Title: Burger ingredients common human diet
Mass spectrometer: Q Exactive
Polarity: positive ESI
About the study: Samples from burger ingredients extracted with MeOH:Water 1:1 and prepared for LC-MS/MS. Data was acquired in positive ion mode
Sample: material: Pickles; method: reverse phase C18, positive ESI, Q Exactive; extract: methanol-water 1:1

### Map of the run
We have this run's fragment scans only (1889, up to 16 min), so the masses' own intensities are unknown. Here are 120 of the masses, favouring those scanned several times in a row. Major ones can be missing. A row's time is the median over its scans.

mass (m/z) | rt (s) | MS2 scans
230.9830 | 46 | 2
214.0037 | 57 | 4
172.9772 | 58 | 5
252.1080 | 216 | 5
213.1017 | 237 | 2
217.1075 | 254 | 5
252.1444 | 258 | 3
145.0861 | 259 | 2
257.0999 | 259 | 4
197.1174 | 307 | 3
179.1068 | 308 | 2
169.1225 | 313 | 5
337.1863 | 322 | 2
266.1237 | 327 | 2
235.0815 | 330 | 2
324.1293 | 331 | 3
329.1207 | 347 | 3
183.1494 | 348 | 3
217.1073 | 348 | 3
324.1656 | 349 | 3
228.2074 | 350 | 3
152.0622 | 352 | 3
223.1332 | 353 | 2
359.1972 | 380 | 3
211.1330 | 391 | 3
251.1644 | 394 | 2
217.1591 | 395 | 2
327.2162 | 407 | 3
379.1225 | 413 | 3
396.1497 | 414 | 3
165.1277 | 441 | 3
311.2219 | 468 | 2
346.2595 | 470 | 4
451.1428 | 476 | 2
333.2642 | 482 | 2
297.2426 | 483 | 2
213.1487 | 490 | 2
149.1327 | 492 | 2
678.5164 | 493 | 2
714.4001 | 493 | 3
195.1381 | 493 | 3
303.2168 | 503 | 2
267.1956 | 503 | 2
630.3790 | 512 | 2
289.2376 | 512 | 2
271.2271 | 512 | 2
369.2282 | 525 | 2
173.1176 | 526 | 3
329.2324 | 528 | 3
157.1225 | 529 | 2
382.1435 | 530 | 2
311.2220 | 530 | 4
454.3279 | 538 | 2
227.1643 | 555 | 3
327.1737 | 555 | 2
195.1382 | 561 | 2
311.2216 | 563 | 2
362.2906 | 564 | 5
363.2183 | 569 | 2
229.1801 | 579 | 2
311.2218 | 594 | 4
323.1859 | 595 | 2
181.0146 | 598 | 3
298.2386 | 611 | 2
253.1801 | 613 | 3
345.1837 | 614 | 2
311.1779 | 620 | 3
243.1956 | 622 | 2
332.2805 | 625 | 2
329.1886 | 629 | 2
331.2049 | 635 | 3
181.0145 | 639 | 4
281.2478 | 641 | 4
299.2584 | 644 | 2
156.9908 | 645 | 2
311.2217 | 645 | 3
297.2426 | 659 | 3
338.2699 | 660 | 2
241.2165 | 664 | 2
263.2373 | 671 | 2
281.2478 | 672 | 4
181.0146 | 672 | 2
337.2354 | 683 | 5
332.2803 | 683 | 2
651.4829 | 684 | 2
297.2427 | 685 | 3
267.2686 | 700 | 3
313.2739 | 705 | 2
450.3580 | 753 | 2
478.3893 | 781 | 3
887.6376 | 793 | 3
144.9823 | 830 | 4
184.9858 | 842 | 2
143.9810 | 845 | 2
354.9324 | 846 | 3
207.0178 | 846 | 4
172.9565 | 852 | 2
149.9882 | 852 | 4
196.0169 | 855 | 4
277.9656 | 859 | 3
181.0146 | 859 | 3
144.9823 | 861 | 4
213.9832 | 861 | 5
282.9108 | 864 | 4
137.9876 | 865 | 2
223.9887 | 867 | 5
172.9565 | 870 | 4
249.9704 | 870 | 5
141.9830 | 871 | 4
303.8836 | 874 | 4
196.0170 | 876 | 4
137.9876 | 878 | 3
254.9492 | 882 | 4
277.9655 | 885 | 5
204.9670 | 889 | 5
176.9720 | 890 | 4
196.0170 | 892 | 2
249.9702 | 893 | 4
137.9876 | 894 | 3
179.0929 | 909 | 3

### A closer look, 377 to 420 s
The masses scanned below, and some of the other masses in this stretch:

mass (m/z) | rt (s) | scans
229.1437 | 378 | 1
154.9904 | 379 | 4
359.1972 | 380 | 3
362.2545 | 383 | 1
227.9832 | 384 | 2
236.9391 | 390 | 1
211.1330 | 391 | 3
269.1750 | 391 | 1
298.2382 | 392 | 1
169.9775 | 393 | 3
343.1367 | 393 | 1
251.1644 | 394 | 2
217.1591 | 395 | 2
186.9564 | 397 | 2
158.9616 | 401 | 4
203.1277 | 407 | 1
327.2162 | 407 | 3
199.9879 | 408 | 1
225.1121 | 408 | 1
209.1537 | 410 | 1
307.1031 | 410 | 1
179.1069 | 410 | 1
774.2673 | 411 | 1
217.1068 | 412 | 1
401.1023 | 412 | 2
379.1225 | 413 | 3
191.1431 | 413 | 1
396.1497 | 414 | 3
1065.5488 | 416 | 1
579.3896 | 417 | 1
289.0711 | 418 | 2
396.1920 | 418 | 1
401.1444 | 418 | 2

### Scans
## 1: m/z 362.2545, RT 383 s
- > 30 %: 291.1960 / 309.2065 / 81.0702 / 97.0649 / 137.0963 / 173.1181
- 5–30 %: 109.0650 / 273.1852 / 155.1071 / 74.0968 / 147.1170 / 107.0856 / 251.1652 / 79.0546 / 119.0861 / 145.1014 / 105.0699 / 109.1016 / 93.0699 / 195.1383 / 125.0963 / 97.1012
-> Composition C18H36NO6+; not identified further.
Peak formulas, by exact mass:
309.2065: C18H29O4+ loss of 2 H2O + NH3
291.1960: C18H27O3+
273.1852: C18H25O2+
251.1652: C15H23O3+
195.1383: C12H19O2+
173.1181: C9H17O3+
155.1071: C9H15O2+
147.1170: C11H15+
145.1014: C11H13+
137.0963: C9H13O+
125.0963: C8H13O+
119.0861: C9H11+
109.1016: C8H13+
109.0650: C7H9O+
107.0856: C8H11+
105.0699: C8H9+
97.1012: C7H13+
97.0649: C6H9O+
93.0699: C7H9+
81.0702: C6H9+
79.0546: C6H7+

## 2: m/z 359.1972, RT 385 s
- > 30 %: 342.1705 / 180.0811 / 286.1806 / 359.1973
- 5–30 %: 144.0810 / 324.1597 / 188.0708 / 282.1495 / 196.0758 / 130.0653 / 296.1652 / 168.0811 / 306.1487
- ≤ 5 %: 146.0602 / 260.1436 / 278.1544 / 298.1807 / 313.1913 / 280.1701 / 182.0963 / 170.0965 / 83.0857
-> Ion C20H27N2O4+, likely [M+H]+ of C20H26N2O4; structure open.
Possible structures for C20H26N2O4 [M+H]+ (probability):
O=C(O)CCCCCCCC1NC(C(=O)O)Cc2c1[nH]c1ccccc21 (in silico): 17%
something else: 83%
Peak formulas, by exact mass:
359.1973: C20H27N2O4+ precursor
342.1705: C20H24NO4+ loss of NH3
324.1597: C20H22NO3+ loss of H2O + NH3
306.1487: C20H20NO2+ loss of 2 H2O + NH3
296.1652: C19H22NO2+ loss of CH5NO2
286.1806: C18H24NO2+ loss of C2H3NO2
282.1495: C18H20NO2+ loss of C2H7NO2
278.1544: C19H20NO+
260.1436: C19H18N+
196.0758: C13H10NO+
188.0708: C11H10NO2+
180.0811: C13H10N+
168.0811: C12H10N+
146.0602: C9H8NO+
144.0810: C10H10N+
130.0653: C9H8N+

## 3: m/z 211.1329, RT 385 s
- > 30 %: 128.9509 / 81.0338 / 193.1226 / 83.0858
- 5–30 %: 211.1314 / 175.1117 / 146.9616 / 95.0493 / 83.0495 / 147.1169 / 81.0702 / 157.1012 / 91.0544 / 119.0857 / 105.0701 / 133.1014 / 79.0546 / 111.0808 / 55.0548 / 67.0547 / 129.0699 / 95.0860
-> Ion C12H19O3+, likely [M+H]+ of C12H18O3; structure open.
Possible structures for C12H18O3 [M+H]+ (probability):
2-furan-octanoic acid, O=C(O)CCCCCCCc1ccco1: 29%
something else: 71%
Peak formulas, by exact mass:
211.1314: C12H19O3+ precursor
193.1226: C12H17O2+ loss of H2O
175.1117: C12H15O+ loss of 2 H2O
157.1012: C12H13+ loss of 3 H2O
147.1169: C11H15+ loss of CH2O2 + H2O
133.1014: C10H13+ loss of C2H6O3
129.0699: C10H9+
119.0857: C9H11+ loss of C3H8O3
111.0808: C7H11O+
105.0701: C8H9+
95.0860: C7H11+
95.0493: C6H7O+
91.0544: C7H7+
83.0858: C6H11+
83.0495: C5H7O+
81.0702: C6H9+
81.0338: C5H5O+
79.0546: C6H7+
67.0547: C5H7+
55.0548: C4H7+

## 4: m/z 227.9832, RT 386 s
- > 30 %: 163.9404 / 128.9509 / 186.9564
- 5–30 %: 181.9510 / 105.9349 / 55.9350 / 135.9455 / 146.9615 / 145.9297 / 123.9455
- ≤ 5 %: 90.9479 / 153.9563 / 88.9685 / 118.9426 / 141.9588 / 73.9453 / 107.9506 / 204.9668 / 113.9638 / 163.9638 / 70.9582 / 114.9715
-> Likely inorganic or metal-containing ion.

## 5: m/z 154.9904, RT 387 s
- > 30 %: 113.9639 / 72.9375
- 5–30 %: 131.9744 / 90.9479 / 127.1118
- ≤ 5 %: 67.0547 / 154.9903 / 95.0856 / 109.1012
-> Likely inorganic or metal-containing ion.

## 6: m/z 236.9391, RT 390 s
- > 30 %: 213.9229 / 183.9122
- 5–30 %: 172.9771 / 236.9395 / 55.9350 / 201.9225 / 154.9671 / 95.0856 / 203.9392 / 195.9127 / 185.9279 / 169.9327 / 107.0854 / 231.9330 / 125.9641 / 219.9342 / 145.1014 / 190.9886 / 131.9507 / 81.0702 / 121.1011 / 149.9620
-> Likely inorganic or metal-containing ion.

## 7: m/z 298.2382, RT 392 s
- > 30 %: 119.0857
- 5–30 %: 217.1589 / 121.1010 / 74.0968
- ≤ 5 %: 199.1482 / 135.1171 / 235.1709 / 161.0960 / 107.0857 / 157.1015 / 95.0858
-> Best ion formula, uncertain: C17H32NO3+.
Peak formulas, by exact mass:
217.1589: C15H21O+
119.0857: C9H11+

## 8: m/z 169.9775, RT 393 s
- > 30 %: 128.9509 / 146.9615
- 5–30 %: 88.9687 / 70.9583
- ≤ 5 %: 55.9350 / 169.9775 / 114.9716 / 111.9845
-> Likely inorganic or metal-containing ion.

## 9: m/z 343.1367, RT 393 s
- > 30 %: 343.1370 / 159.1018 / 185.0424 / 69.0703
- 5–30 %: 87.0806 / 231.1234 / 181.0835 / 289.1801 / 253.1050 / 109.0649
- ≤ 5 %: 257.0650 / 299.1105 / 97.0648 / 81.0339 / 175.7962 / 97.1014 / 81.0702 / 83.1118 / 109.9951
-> Ion C14H24NaO8+, likely [M+Na]+ of C14H24O8; structure open.
Peak formulas, by exact mass:
343.1370: C14H24NaO8+ precursor
299.1105: C12H20NaO7+ loss of C2H4O
253.1050: C11H18NaO5+ loss of C3H6O3
231.1234: C11H19O5+
185.0424: C6H10NaO5+
181.0835: C8H14NaO3+
159.1018: C8H15O3+
109.0649: C7H9O+
97.1014: C7H13+
97.0648: C6H9O+
87.0806: C5H11O+
81.0702: C6H9+
81.0339: C5H5O+
69.0703: C5H9+

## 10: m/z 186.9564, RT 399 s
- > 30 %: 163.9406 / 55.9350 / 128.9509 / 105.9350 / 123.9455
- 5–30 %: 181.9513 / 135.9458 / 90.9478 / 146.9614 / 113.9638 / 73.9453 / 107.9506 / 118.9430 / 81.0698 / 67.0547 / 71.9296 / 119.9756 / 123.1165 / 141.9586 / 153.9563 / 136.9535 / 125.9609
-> Likely inorganic or metal-containing ion.

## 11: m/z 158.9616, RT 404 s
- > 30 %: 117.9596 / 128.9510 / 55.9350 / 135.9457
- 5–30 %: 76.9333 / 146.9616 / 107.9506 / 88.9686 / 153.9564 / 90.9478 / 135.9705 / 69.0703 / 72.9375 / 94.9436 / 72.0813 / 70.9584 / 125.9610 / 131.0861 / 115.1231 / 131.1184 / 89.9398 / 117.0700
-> Likely salt cluster ion.

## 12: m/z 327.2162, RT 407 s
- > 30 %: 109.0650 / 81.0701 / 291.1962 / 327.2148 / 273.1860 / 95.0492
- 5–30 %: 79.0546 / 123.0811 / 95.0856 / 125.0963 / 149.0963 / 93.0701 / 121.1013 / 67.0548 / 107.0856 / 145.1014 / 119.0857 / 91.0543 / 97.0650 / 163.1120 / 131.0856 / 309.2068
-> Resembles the [M+H-H2O]+ spectrum of FA 18:3;O2 (m/z 293.2111); the precursor differs by +H2O2. 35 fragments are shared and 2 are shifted. That gives C18H31O5+. Probably two hydroxyls across a double bond; the site is not known. The scaffold is a hypothesis.
Peak formulas, by exact mass:
327.2148: C18H31O5+ precursor
309.2068: C18H29O4+ loss of H2O
163.1120: C11H15O+
149.0963: C10H13O+
145.1014: C11H13+
131.0856: C10H11+
125.0963: C8H13O+
123.0811: C8H11O+
119.0857: C9H11+
109.0650: C7H9O+
107.0856: C8H11+
97.0650: C6H9O+
95.0856: C7H11+
95.0492: C6H7O+
93.0701: C7H9+
91.0543: C7H7+
81.0701: C6H9+
79.0546: C6H7+
67.0548: C5H7+

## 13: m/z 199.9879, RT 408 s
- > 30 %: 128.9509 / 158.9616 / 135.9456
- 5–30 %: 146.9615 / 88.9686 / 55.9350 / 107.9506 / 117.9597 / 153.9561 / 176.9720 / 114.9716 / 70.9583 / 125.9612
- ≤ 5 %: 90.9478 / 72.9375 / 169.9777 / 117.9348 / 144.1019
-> Likely inorganic or metal-containing ion.

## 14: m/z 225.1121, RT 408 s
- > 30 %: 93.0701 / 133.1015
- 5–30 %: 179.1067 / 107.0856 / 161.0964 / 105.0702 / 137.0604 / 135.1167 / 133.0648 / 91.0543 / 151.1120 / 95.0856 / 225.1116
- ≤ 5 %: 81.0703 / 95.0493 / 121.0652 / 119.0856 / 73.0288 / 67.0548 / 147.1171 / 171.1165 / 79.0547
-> Composition C12H17O4+; not identified further.
Peak formulas, by exact mass:
225.1116: C12H17O4+ precursor
179.1067: C11H15O2+ loss of CH2O2
161.0964: C11H13O+ loss of CH2O2 + H2O
151.1120: C10H15O+ loss of C2H2O3
137.0604: C8H9O2+ loss of C4H8O2
135.1167: C10H15+ loss of C2H2O4
133.1015: C10H13+ loss of C2H4O4
133.0648: C9H9O+ loss of C3H8O3
121.0652: C8H9O+
119.0856: C9H11+
107.0856: C8H11+
105.0702: C8H9+
95.0856: C7H11+
95.0493: C6H7O+
93.0701: C7H9+
91.0543: C7H7+
81.0703: C6H9+

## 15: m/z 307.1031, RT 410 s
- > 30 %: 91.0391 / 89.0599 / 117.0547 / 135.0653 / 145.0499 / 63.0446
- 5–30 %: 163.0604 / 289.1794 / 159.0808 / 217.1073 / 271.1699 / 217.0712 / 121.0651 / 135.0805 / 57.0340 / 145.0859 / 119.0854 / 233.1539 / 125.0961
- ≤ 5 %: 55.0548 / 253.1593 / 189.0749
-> [M+H]+ of C12H18O9; a weak lead is CC(O)C(=O)OC(C)C(=O)OC(C)C(=O)OC(C)C(=O)O or something close to it. Class: Carboxylic acids and derivatives.
Possible structures for C12H18O9 [M+H]+ (probability):
CC(O)C(=O)OC(C)C(=O)OC(C)C(=O)OC(C)C(=O)O: 39%
CC(O)C(=O)OC(C)C(=O)OCCC(=O)OCCC(=O)O: 5%
something else: 56%
Peak formulas, by exact mass:
217.1073: C10H17O5+ loss of C2H2O4
217.0712: C9H13O6+ loss of C3H6O3
163.0604: C6H11O5+
159.0808: C11H11O+
145.0859: C7H13O3+
145.0499: C6H9O4+
135.0805: C9H11O+
135.0653: C5H11O4+
125.0961: C8H13O+
121.0651: C8H9O+
119.0854: C9H11+
117.0547: C5H9O3+
91.0391: C3H7O3+
89.0599: C4H9O2+
63.0446: C2H7O2+
57.0340: C3H5O+
55.0548: C4H7+

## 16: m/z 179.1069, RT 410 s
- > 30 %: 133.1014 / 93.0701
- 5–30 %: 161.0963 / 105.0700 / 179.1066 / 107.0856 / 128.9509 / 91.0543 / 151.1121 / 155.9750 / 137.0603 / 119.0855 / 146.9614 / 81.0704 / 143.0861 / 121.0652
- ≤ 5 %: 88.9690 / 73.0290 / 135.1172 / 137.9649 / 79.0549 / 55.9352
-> Composition C11H15O2+; not identified further.
Peak formulas, by exact mass:
179.1066: C11H15O2+ precursor
161.0963: C11H13O+ loss of H2O
151.1121: C10H15O+ loss of CO
143.0861: C11H11+ loss of 2 H2O
137.0603: C8H9O2+ loss of C3H6
135.1172: C10H15+ loss of CO2
133.1014: C10H13+ loss of CH2O2
121.0652: C8H9O+ loss of C3H6O
119.0855: C9H11+ loss of C2H4O2
107.0856: C8H11+ loss of C3H4O2
105.0700: C8H9+ loss of C3H6O2
93.0701: C7H9+ loss of C4H6O2
91.0543: C7H7+ loss of C4H8O2
81.0704: C6H9+ loss of C5H6O2
73.0290: C3H5O2+

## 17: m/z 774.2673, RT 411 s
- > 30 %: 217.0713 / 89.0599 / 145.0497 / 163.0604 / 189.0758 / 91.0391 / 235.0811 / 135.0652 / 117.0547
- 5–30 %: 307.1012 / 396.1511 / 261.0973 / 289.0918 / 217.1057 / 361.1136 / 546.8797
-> Best ion formula, uncertain: C30H48NO22+.
Peak formulas, by exact mass:
396.1511: C15H26NO11+
361.1136: C15H21O10+
289.0918: C12H17O8+
261.0973: C11H17O7+
235.0811: C9H15O7+
217.0713: C9H13O6+
189.0758: C8H13O5+
163.0604: C6H11O5+
145.0497: C6H9O4+
135.0652: C5H11O4+
117.0547: C5H9O3+
91.0391: C3H7O3+
89.0599: C4H9O2+

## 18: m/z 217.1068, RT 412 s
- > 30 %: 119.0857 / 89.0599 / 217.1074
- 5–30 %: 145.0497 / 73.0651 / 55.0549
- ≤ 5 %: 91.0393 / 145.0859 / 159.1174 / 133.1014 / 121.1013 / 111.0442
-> Tentative formulas, best first: C10H17O5+, score 0.56. If right, neutral C10H16O5, [M+H]+. Under C10H17O5+: fragments: 145.0497 C6H9O4+, 119.0857 C9H11+, 89.0599 C4H9O2+, 73.0651 C4H9O+, 55.0549 C4H7+.

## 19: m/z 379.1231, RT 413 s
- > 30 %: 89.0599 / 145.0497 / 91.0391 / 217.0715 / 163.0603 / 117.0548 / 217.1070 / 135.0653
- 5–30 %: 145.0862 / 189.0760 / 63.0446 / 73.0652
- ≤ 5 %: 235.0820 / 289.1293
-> Best ion formula, uncertain: C15H23O11+.
Possible structures for C15H22O11 [M+H]+ (probability):
CC(O)C(=O)OC(C)C(=O)OC(C)C(=O)OC(C)C(=O)OC(C)C(=O)O: 52%
something else: 48%
Peak formulas, by exact mass:
235.0820: C9H15O7+
217.1070: C10H17O5+
217.0715: C9H13O6+
189.0760: C8H13O5+
163.0603: C6H11O5+
145.0862: C7H13O3+
145.0497: C6H9O4+
135.0653: C5H11O4+
117.0548: C5H9O3+
91.0391: C3H7O3+
89.0599: C4H9O2+
73.0652: C4H9O+
63.0446: C2H7O2+

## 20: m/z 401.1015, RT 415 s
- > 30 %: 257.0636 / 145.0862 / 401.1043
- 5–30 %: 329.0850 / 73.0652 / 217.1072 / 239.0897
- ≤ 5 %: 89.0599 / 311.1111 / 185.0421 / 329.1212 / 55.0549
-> Low-mass fragments fit 145.0862 C7H13O3+, 73.0652 C4H9O+.

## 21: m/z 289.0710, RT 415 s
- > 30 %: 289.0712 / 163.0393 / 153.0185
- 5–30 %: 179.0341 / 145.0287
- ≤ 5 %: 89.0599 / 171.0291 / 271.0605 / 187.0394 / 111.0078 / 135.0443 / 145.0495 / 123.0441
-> Likely Eriodictyol, O=C1CC(c2ccc(O)c(O)c2)Oc2cc(O)cc(O)c21 or a close isomer (C15H12O6, [M+H]+).
Possible structures for C15H12O6 [M+H]+ (probability):
Eriodictyol, O=C1CC(c2ccc(O)c(O)c2)Oc2cc(O)cc(O)c21: 47%
2',3,4,4',6'-pentahydroxychalcone, O=C(C=Cc1ccc(O)c(O)c1)c1c(O)cc(O)cc1O: 22%
something else: 31%
Peak formulas, by exact mass:
289.0712: C15H13O6+ precursor
271.0605: C15H11O5+ loss of H2O
187.0394: C11H7O3+
179.0341: C9H7O4+
171.0291: C7H7O5+
163.0393: C9H7O3+
153.0185: C7H5O4+
145.0287: C9H5O2+
135.0443: C8H7O2+
111.0078: C5H3O3+

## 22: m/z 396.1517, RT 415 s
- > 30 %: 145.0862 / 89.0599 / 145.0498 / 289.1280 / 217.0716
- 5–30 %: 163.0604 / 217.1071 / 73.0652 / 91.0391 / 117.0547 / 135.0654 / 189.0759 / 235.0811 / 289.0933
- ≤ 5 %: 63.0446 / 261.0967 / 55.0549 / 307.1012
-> Ion C15H26NO11+, likely [M+NH4]+ of C15H22O11; structure open. This scan alone may not settle the call.
Possible structures for C15H22O11 [M+NH4]+ (probability):
CC(O)C(=O)OC(C)C(=O)OC(C)C(=O)OC(C)C(=O)OC(C)C(=O)O: 45%
something else: 55%
Peak formulas, by exact mass:
289.1280: C13H21O7+
289.0933: C12H17O8+
235.0811: C9H15O7+
217.1071: C10H17O5+
217.0716: C9H13O6+
189.0759: C8H13O5+
163.0604: C6H11O5+
145.0862: C7H13O3+
145.0498: C6H9O4+
135.0654: C5H11O4+
117.0547: C5H9O3+
91.0391: C3H7O3+
89.0599: C4H9O2+
73.0652: C4H9O+

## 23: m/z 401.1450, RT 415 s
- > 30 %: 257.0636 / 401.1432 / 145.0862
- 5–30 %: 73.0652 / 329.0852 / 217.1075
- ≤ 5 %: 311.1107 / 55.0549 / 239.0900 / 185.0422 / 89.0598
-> Low-mass fragments fit 145.0862 C7H13O3+, 73.0652 C4H9O+.

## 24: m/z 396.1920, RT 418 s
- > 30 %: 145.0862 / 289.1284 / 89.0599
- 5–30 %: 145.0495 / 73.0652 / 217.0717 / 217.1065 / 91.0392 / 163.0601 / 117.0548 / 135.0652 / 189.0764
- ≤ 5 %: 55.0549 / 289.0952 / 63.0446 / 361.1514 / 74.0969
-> Low-mass fragments fit 145.0862 C7H13O3+, 135.0652 C5H11O4+, 117.0548 C5H9O3+, 91.0392 C3H7O3+, 89.0599 C4H9O2+, 73.0652 C4H9O+. Often a marker: 89.0599 (polyethylene glycol unit); isomers are possible.

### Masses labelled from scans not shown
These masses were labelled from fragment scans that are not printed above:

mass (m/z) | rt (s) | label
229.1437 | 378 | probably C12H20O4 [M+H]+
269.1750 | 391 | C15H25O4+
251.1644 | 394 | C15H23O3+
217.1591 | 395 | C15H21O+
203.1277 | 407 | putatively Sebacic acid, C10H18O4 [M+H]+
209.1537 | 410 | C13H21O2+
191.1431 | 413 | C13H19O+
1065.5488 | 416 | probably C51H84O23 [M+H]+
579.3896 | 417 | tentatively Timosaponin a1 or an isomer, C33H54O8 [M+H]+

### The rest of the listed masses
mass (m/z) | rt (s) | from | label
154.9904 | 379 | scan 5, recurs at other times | probably an inorganic or metal-containing ion (perhaps background, or a peak's tail)
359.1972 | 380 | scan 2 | probably C20H26N2O4 [M+H]+
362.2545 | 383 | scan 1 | C18H36NO6+
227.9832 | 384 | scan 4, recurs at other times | probably an inorganic or metal-containing ion (perhaps background, or a peak's tail)
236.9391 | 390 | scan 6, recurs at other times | probably an inorganic or metal-containing ion (perhaps background, or a peak's tail)
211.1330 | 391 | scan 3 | probably C12H18O3 [M+H]+
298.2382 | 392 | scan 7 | tentatively C17H32NO3+
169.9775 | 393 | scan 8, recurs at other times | probably an inorganic or metal-containing ion (perhaps background, or a peak's tail)
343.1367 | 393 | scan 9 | probably C14H24O8 [M+Na]+
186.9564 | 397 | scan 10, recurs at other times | probably an inorganic or metal-containing ion (perhaps background, or a peak's tail)
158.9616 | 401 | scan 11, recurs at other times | probably a salt cluster ion (perhaps background, or a peak's tail)
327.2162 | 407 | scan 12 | C18H31O5+
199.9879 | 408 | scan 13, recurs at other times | probably an inorganic or metal-containing ion (perhaps background, or a peak's tail)
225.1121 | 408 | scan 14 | C12H17O4+
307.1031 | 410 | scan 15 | tentatively CC(O)C(=O)OC(C)C(=O)OC(C)C(=O)OC(C)C(=O)O or an isomer, C12H18O9 [M+H]+
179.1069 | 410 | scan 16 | C11H15O2+
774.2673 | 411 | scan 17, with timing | probably [2M+NH4]+ of the molecule that gives 396.1497 (C15H22O11)
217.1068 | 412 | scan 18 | unknown
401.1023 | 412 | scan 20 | unknown
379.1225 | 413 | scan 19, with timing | probably [M+H]+ of the molecule that gives 396.1497 (C15H22O11)
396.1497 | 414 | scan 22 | probably C15H22O11 [M+NH4]+
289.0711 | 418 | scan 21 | likely Eriodictyol or an isomer, C15H12O6 [M+H]+
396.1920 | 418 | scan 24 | unknown
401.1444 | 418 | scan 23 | unknown

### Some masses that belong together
- At 414 s, 3 masses probably come from one molecule, C15H22O11: 396.1497 [M+NH4]+, 379.1225 [M+H]+ and 774.2673 [2M+NH4]+.